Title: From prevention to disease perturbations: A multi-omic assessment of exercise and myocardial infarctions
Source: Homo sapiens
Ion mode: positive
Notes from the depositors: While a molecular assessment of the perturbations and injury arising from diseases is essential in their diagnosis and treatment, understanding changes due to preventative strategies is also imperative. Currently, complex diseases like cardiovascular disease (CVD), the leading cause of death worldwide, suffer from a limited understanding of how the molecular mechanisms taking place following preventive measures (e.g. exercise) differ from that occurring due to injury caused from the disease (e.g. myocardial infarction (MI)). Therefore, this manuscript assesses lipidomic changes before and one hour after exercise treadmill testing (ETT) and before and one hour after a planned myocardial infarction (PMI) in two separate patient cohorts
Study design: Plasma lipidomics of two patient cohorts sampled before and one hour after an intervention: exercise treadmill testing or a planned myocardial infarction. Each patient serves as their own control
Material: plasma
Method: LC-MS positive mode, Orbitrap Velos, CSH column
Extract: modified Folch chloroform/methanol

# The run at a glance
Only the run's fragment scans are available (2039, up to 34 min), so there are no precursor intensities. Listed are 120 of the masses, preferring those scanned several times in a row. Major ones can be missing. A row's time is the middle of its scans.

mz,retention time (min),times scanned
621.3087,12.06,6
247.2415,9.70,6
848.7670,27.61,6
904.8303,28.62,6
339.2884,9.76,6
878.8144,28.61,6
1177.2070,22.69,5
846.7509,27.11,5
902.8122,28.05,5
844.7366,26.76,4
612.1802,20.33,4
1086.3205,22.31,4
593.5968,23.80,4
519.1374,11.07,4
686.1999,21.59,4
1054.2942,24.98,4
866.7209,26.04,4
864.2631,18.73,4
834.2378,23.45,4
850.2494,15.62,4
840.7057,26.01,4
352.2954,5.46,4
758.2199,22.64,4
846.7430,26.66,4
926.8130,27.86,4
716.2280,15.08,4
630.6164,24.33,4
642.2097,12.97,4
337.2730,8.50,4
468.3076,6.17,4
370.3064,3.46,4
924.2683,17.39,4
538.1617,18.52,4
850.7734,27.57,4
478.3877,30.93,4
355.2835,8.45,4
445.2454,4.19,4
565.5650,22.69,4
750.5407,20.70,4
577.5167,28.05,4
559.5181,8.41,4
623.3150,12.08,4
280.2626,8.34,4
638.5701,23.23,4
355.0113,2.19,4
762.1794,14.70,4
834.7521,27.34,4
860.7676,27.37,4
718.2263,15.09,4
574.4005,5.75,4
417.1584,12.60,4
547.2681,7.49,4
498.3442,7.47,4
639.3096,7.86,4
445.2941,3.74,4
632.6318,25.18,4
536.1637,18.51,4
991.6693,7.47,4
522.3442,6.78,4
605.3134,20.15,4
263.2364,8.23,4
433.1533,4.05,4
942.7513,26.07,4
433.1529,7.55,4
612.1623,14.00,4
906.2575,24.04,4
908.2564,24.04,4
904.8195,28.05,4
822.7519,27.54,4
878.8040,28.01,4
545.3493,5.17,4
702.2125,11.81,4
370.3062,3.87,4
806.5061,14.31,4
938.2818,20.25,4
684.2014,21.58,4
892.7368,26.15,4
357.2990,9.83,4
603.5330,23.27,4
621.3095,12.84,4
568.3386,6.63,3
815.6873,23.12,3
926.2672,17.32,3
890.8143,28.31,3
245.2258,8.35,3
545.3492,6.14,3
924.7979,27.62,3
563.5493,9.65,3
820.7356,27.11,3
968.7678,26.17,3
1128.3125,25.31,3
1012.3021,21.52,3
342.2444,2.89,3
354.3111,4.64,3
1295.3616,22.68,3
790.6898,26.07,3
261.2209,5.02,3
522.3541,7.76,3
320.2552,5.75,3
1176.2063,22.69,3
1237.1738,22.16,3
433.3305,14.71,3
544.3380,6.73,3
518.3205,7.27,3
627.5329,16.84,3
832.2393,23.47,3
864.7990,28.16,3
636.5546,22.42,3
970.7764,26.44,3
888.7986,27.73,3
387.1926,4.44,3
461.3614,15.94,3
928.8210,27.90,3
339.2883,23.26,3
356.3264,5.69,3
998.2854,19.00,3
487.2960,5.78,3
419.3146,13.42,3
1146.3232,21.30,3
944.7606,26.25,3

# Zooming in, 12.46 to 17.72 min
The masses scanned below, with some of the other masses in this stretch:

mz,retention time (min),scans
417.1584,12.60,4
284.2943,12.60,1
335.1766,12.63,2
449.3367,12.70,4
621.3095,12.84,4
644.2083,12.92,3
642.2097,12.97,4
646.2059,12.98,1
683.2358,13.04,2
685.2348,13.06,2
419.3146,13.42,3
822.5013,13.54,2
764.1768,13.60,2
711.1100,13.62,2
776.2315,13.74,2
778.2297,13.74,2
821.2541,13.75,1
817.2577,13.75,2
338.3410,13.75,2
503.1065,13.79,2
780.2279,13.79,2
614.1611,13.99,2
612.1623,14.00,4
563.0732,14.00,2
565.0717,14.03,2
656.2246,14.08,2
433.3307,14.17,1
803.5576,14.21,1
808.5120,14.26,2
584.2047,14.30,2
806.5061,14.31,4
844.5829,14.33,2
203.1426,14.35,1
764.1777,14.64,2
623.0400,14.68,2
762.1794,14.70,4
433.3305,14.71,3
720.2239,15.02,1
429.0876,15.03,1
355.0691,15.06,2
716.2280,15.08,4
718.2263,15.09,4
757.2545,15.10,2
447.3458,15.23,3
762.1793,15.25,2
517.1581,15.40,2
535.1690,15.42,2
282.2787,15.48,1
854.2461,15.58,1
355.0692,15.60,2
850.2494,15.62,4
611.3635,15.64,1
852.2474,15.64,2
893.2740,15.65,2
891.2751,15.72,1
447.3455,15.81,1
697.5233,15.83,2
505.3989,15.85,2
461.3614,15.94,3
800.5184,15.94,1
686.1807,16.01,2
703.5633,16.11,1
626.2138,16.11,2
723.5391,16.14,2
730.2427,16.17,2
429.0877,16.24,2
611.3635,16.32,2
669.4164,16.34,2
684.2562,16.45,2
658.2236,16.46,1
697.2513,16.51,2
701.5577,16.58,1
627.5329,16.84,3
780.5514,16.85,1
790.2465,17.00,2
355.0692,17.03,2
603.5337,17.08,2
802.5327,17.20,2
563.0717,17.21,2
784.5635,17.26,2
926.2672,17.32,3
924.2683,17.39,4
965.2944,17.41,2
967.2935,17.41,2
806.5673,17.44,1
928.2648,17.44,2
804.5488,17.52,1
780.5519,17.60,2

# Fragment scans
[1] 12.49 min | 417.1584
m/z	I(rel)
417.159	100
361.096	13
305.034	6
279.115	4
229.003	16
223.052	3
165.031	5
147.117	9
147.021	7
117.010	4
[M+H]+ of C19H30O6P2; best candidate, uncertain: CC(C)(C)c1ccc(OP2OCC3(COP(O)OC3)CO2)c(C(C)(C)C)c1. Estimated probability 0.58.
Assigned peaks: 147.021 = C5H8O3P+; 147.117 = C11H15+; 223.052 = C11H12O3P+; 229.003 = C5H11O6P2+; 279.115 = C15H20O3P+; 305.034 = C11H15O6P2+; 361.096 = C15H23O6P2+; 417.159 = C19H31O6P2+ precursor
Structure candidates for C19H30O6P2 [M+H]+, most likely first: CC(C)(C)c1ccc(OP2OCC3(COP(O)OC3)CO2)c(C(C)(C)C)c1, p=0.58; none of these, p=0.42

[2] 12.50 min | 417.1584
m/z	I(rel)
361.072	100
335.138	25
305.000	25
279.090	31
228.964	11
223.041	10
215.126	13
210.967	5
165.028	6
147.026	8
Best ion formula, uncertain: C19H31O6P2+. A better scan would help confirm this. Some main peaks are unassigned, so the spectrum may be mixed.

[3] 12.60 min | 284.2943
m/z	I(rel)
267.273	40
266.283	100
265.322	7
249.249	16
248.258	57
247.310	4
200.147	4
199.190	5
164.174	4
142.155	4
Ion C18H38NO+, likely [M+H]+ of C18H37NO; structure open.

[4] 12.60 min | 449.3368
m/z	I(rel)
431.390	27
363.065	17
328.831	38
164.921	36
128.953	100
Best ion formula, uncertain: C26H45N2O4+. A better scan would help confirm this.

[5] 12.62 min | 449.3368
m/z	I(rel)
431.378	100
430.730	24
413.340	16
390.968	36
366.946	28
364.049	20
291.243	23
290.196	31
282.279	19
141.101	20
Best ion formula, uncertain: C26H45N2O4+. A better scan would help confirm this.

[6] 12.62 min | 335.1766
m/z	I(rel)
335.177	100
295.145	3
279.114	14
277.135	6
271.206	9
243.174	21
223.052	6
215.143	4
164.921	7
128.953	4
Precursor loses C4H8 to 279.114. Formula candidates: C20H28ClO2+, score 0.53. If C20H28ClO2+: fragment formulas: 295.145 C17H24ClO2+, 279.114 C16H20ClO2+, 277.135 C17H22ClO+, 271.206 C19H27O+, 243.174 C17H23O+, 223.052 C12H12ClO2+, 215.143 C15H19O+. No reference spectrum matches.

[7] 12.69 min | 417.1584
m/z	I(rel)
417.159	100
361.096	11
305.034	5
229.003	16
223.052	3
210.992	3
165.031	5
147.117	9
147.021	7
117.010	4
[M+H]+ of C19H30O6P2; best candidate, uncertain: CC(C)(C)c1ccc(OP2OCC3(COP(O)OC3)CO2)c(C(C)(C)C)c1. Estimated probability 0.58.
Assigned peaks: 147.021 = C5H8O3P+; 147.117 = C11H15+; 210.992 = C5H9O5P2+; 223.052 = C11H12O3P+; 229.003 = C5H11O6P2+; 305.034 = C11H15O6P2+; 361.096 = C15H23O6P2+; 417.159 = C19H31O6P2+ precursor
Structure candidates for C19H30O6P2 [M+H]+, most likely first: CC(C)(C)c1ccc(OP2OCC3(COP(O)OC3)CO2)c(C(C)(C)C)c1, p=0.58; none of these, p=0.42

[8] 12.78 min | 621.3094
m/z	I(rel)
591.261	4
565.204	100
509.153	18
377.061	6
The ion is C33H51O7P2+. A better scan would help confirm this. Some main peaks are unassigned, so the spectrum may be mixed.

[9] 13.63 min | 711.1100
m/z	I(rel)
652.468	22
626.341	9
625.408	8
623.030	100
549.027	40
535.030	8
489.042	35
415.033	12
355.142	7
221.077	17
Likely siloxane background ion. A better scan would help confirm this. Estimated probability 0.93.

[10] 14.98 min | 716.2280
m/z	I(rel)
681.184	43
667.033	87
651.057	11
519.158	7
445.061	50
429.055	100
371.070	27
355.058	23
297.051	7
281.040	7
Likely siloxane background ion. A better scan would help confirm this. Estimated probability 0.93.

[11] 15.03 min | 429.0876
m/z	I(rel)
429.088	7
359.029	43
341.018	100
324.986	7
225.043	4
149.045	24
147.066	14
Likely siloxane background ion. Estimated probability 0.95.

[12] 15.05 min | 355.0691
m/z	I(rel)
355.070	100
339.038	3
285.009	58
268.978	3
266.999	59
Likely siloxane background ion. Estimated probability 0.95.

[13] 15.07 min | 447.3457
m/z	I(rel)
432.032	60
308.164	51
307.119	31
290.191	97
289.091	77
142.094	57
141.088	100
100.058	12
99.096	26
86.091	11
Best ion formula, uncertain: C28H47O4+. A better scan would help confirm this. Some main peaks are unassigned, so the spectrum may be mixed.

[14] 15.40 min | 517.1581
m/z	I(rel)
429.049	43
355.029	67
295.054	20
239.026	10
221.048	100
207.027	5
Likely siloxane background ion. A better scan would help confirm this. Estimated probability 0.93.

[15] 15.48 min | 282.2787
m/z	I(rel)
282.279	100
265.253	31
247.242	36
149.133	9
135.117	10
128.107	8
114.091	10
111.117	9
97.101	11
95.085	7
A weak lead: FA 18:1 amide, C18H35NO, [M+H]+. Estimated probability 0.61.
Assigned peaks: 95.085 = C7H11+; 97.101 = C7H13+; 111.117 = C8H15+; 114.091 = C6H12NO+; 128.107 = C7H14NO+; 135.117 = C10H15+; 149.133 = C11H17+; 247.242 = C18H31+; 265.253 = C18H33O+; 282.279 = C18H36NO+ precursor

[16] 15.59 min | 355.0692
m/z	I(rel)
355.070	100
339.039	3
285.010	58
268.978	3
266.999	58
Likely siloxane background ion. Estimated probability 0.95.

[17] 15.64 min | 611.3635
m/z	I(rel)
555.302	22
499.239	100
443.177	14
Best ion formula, uncertain: C40H52O3P+. Estimated probability 0.66. Likely class: Benzene and substituted derivatives.
Assigned peaks: 443.177 = C28H28O3P+; 499.239 = C32H36O3P+; 555.302 = C36H44O3P+
Structure candidates for C40H51O3P [M+H]+, most likely first: CC(C)(C)c1ccc(OP(Oc2ccc(-c3ccccc3)cc2)Oc2ccc(C(C)(C)C)cc2C(C)(C)C)c(C(C)(C)C)c1 (in silico), p=0.10; none of these, p=0.90

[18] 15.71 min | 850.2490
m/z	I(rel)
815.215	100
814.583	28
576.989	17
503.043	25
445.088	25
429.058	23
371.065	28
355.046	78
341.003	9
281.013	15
Likely siloxane background ion. A better scan would help confirm this. Estimated probability 0.93.

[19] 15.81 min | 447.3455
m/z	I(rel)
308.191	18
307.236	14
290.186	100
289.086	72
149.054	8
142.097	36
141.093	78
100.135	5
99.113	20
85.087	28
Best ion formula, uncertain: C28H47O4+. A better scan would help confirm this. Some main peaks are unassigned, so the spectrum may be mixed.

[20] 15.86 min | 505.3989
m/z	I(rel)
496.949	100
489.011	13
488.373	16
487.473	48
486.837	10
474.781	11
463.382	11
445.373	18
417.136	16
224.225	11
Likely siloxane background ion. A better scan would help confirm this. Estimated probability 0.93.

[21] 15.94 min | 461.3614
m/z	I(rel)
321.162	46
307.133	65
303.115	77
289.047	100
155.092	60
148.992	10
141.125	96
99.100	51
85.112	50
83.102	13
The ion is C29H49O4+. A better scan would help confirm this. Some main peaks are unassigned, so the spectrum may be mixed.

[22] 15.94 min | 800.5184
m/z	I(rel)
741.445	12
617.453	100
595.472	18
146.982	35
Ion C44H76NNaO8P+, likely [M+Na]+ of C44H76NO8P; structure open. Estimated probability 0.90. Likely class: Glycerophospholipids.
Assigned peaks: 146.982 = C2H5NaO4P+; 595.472 = C39H63O4+; 741.445 = C41H67NaO8P+

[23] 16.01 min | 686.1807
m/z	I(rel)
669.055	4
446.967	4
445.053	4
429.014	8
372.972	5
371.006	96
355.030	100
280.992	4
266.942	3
Likely siloxane background ion. A better scan would help confirm this. Estimated probability 0.93.

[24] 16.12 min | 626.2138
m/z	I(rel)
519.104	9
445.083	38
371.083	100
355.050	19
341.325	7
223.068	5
Likely siloxane background ion. A better scan would help confirm this. Estimated probability 0.93.

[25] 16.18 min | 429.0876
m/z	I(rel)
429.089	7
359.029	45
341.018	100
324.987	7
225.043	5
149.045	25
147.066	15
Likely siloxane background ion. Estimated probability 0.95.

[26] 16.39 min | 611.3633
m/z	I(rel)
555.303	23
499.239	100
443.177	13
Best ion formula, uncertain: C40H52O3P+. Estimated probability 0.66. Likely class: Benzene and substituted derivatives.
Assigned peaks: 443.177 = C28H28O3P+; 499.239 = C32H36O3P+; 555.303 = C36H44O3P+
Structure candidates for C40H51O3P [M+H]+, most likely first: CC(C)(C)c1ccc(OP(Oc2ccc(-c3ccccc3)cc2)Oc2ccc(C(C)(C)C)cc2C(C)(C)C)c(C(C)(C)C)c1 (in silico), p=0.10; none of these, p=0.90

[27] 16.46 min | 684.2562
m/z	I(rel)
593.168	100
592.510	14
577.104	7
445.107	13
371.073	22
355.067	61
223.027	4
Likely siloxane background ion. A better scan would help confirm this. Estimated probability 0.93.

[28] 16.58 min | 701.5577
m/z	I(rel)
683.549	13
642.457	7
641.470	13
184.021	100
Best ion formula, uncertain: C39H78N2O6P+. A better scan would help confirm this. Some main peaks are unassigned, so the spectrum may be mixed.

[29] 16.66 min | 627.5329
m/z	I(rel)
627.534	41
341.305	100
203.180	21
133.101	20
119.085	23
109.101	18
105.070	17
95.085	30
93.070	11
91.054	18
Best ion formula, uncertain: C41H71O4+.
Assigned peaks: 91.054 = C7H7+; 93.070 = C7H9+; 95.085 = C7H11+; 105.070 = C8H9+; 109.101 = C8H13+; 119.085 = C9H11+; 133.101 = C10H13+; 203.180 = C15H23+; 341.305 = C21H41O3+; 627.534 = C41H71O4+ precursor

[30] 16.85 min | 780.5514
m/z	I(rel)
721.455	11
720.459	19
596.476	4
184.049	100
Best ion formula, uncertain: C44H79NO8P+. Estimated probability 0.81. Likely class: Glycerophospholipids.

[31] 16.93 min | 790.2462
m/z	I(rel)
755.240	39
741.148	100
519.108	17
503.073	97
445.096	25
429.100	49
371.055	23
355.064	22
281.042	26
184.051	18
Likely siloxane background ion. A better scan would help confirm this. Estimated probability 0.93.

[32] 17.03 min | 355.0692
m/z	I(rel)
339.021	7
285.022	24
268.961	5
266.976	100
Likely siloxane background ion. A better scan would help confirm this. Estimated probability 0.93.

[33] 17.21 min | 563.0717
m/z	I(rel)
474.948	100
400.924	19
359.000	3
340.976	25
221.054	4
Likely siloxane background ion. A better scan would help confirm this. Estimated probability 0.93.

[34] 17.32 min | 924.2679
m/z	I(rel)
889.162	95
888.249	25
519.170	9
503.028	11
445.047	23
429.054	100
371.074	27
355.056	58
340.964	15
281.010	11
Likely siloxane background ion. A better scan would help confirm this. Estimated probability 0.93.

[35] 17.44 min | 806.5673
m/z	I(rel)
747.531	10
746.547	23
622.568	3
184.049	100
Ion C46H81NO8P+, likely [M+H]+ of C46H80NO8P; structure open. A better scan would help confirm this. Estimated probability 0.73.
Assigned peaks: 746.547 = C44H77NO6P+; 747.531 = C44H76O7P+

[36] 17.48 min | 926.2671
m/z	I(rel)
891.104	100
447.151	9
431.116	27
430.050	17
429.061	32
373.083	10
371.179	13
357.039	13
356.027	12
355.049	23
Likely siloxane background ion. A better scan would help confirm this. Estimated probability 0.93.

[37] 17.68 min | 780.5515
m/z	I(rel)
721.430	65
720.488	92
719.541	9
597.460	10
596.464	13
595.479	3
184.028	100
Ion C44H79NO8P+, likely [M+H]+ of C44H78NO8P; structure open. Some main peaks are unassigned, so the spectrum may be mixed.

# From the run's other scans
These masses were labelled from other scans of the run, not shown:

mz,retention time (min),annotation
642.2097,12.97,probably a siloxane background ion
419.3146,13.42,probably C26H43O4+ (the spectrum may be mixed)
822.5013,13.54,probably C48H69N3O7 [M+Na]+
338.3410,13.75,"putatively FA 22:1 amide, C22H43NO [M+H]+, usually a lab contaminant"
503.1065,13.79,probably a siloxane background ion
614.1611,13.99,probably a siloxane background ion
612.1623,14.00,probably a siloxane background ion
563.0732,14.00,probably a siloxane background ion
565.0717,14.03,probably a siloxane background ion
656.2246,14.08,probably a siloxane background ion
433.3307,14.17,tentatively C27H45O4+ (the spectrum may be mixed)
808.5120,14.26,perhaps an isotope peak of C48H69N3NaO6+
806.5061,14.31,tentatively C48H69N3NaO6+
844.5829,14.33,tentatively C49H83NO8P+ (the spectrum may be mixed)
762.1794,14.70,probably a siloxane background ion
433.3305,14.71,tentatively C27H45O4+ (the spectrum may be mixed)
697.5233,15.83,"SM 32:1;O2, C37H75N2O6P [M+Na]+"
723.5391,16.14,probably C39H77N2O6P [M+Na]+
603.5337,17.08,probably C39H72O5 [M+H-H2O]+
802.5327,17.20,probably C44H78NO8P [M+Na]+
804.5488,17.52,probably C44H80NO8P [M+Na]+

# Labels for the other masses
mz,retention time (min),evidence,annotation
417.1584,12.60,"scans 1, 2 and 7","tentatively CC(C)(C)c1ccc(OP2OCC3(COP(O)OC3)CO2)c(C(C)(C)C)c1, C19H30O6P2 [M+H]+, usually a lab contaminant"
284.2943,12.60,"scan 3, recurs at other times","probably C18H37NO [M+H]+ (perhaps background, or a peak's tail)"
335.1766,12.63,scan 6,no label
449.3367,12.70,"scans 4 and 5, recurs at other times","tentatively C26H45N2O4+ (perhaps background, or a peak's tail)"
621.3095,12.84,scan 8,probably C33H51O7P2+ (the spectrum may be mixed)
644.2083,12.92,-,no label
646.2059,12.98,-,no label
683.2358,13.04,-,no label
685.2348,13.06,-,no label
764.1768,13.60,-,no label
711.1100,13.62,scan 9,probably a siloxane background ion
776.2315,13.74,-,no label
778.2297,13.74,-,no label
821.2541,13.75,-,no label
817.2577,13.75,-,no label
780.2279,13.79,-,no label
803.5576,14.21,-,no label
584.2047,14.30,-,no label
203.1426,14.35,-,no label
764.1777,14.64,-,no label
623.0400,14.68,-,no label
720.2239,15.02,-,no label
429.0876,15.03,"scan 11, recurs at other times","probably a siloxane background ion (perhaps background, or a peak's tail)"
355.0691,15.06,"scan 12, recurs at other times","probably a siloxane background ion (perhaps background, or a peak's tail)"
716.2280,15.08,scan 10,probably a siloxane background ion
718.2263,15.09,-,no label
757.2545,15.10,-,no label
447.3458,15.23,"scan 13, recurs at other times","tentatively C28H47O4+ (the spectrum may be mixed) (perhaps background, or a peak's tail)"
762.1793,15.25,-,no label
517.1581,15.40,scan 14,probably a siloxane background ion
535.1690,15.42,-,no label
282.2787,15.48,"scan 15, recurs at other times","tentatively FA 18:1 amide, C18H35NO [M+H]+, usually a lab contaminant (perhaps background, or a peak's tail)"
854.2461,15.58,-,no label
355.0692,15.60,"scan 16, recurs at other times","probably a siloxane background ion (perhaps background, or a peak's tail)"
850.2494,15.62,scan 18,probably a siloxane background ion
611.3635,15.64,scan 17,tentatively C40H52O3P+
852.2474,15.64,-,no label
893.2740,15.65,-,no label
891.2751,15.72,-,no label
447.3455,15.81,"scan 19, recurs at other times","tentatively C28H47O4+ (the spectrum may be mixed) (perhaps background, or a peak's tail)"
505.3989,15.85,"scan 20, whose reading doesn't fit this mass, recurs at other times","no label (perhaps background, or a peak's tail)"
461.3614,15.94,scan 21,probably C29H49O4+ (the spectrum may be mixed)
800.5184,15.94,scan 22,probably C44H76NO8P [M+Na]+
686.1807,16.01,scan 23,probably a siloxane background ion
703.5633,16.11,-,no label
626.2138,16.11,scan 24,probably a siloxane background ion
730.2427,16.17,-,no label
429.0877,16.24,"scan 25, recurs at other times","probably a siloxane background ion (perhaps background, or a peak's tail)"
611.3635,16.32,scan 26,tentatively C40H52O3P+
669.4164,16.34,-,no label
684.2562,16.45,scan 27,probably a siloxane background ion
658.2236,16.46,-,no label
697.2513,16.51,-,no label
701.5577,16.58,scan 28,tentatively C39H78N2O6P+ (the spectrum may be mixed)
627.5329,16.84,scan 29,tentatively C41H71O4+
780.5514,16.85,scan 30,tentatively C44H79NO8P+
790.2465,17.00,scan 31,probably a siloxane background ion
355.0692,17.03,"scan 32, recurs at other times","probably a siloxane background ion (perhaps background, or a peak's tail)"
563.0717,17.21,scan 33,probably a siloxane background ion
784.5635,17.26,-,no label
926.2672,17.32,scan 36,probably a siloxane background ion
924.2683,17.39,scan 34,probably a siloxane background ion
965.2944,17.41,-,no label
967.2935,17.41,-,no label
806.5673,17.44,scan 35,probably C46H80NO8P [M+H]+
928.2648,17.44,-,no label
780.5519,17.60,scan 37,probably C44H78NO8P [M+H]+ (the spectrum may be mixed)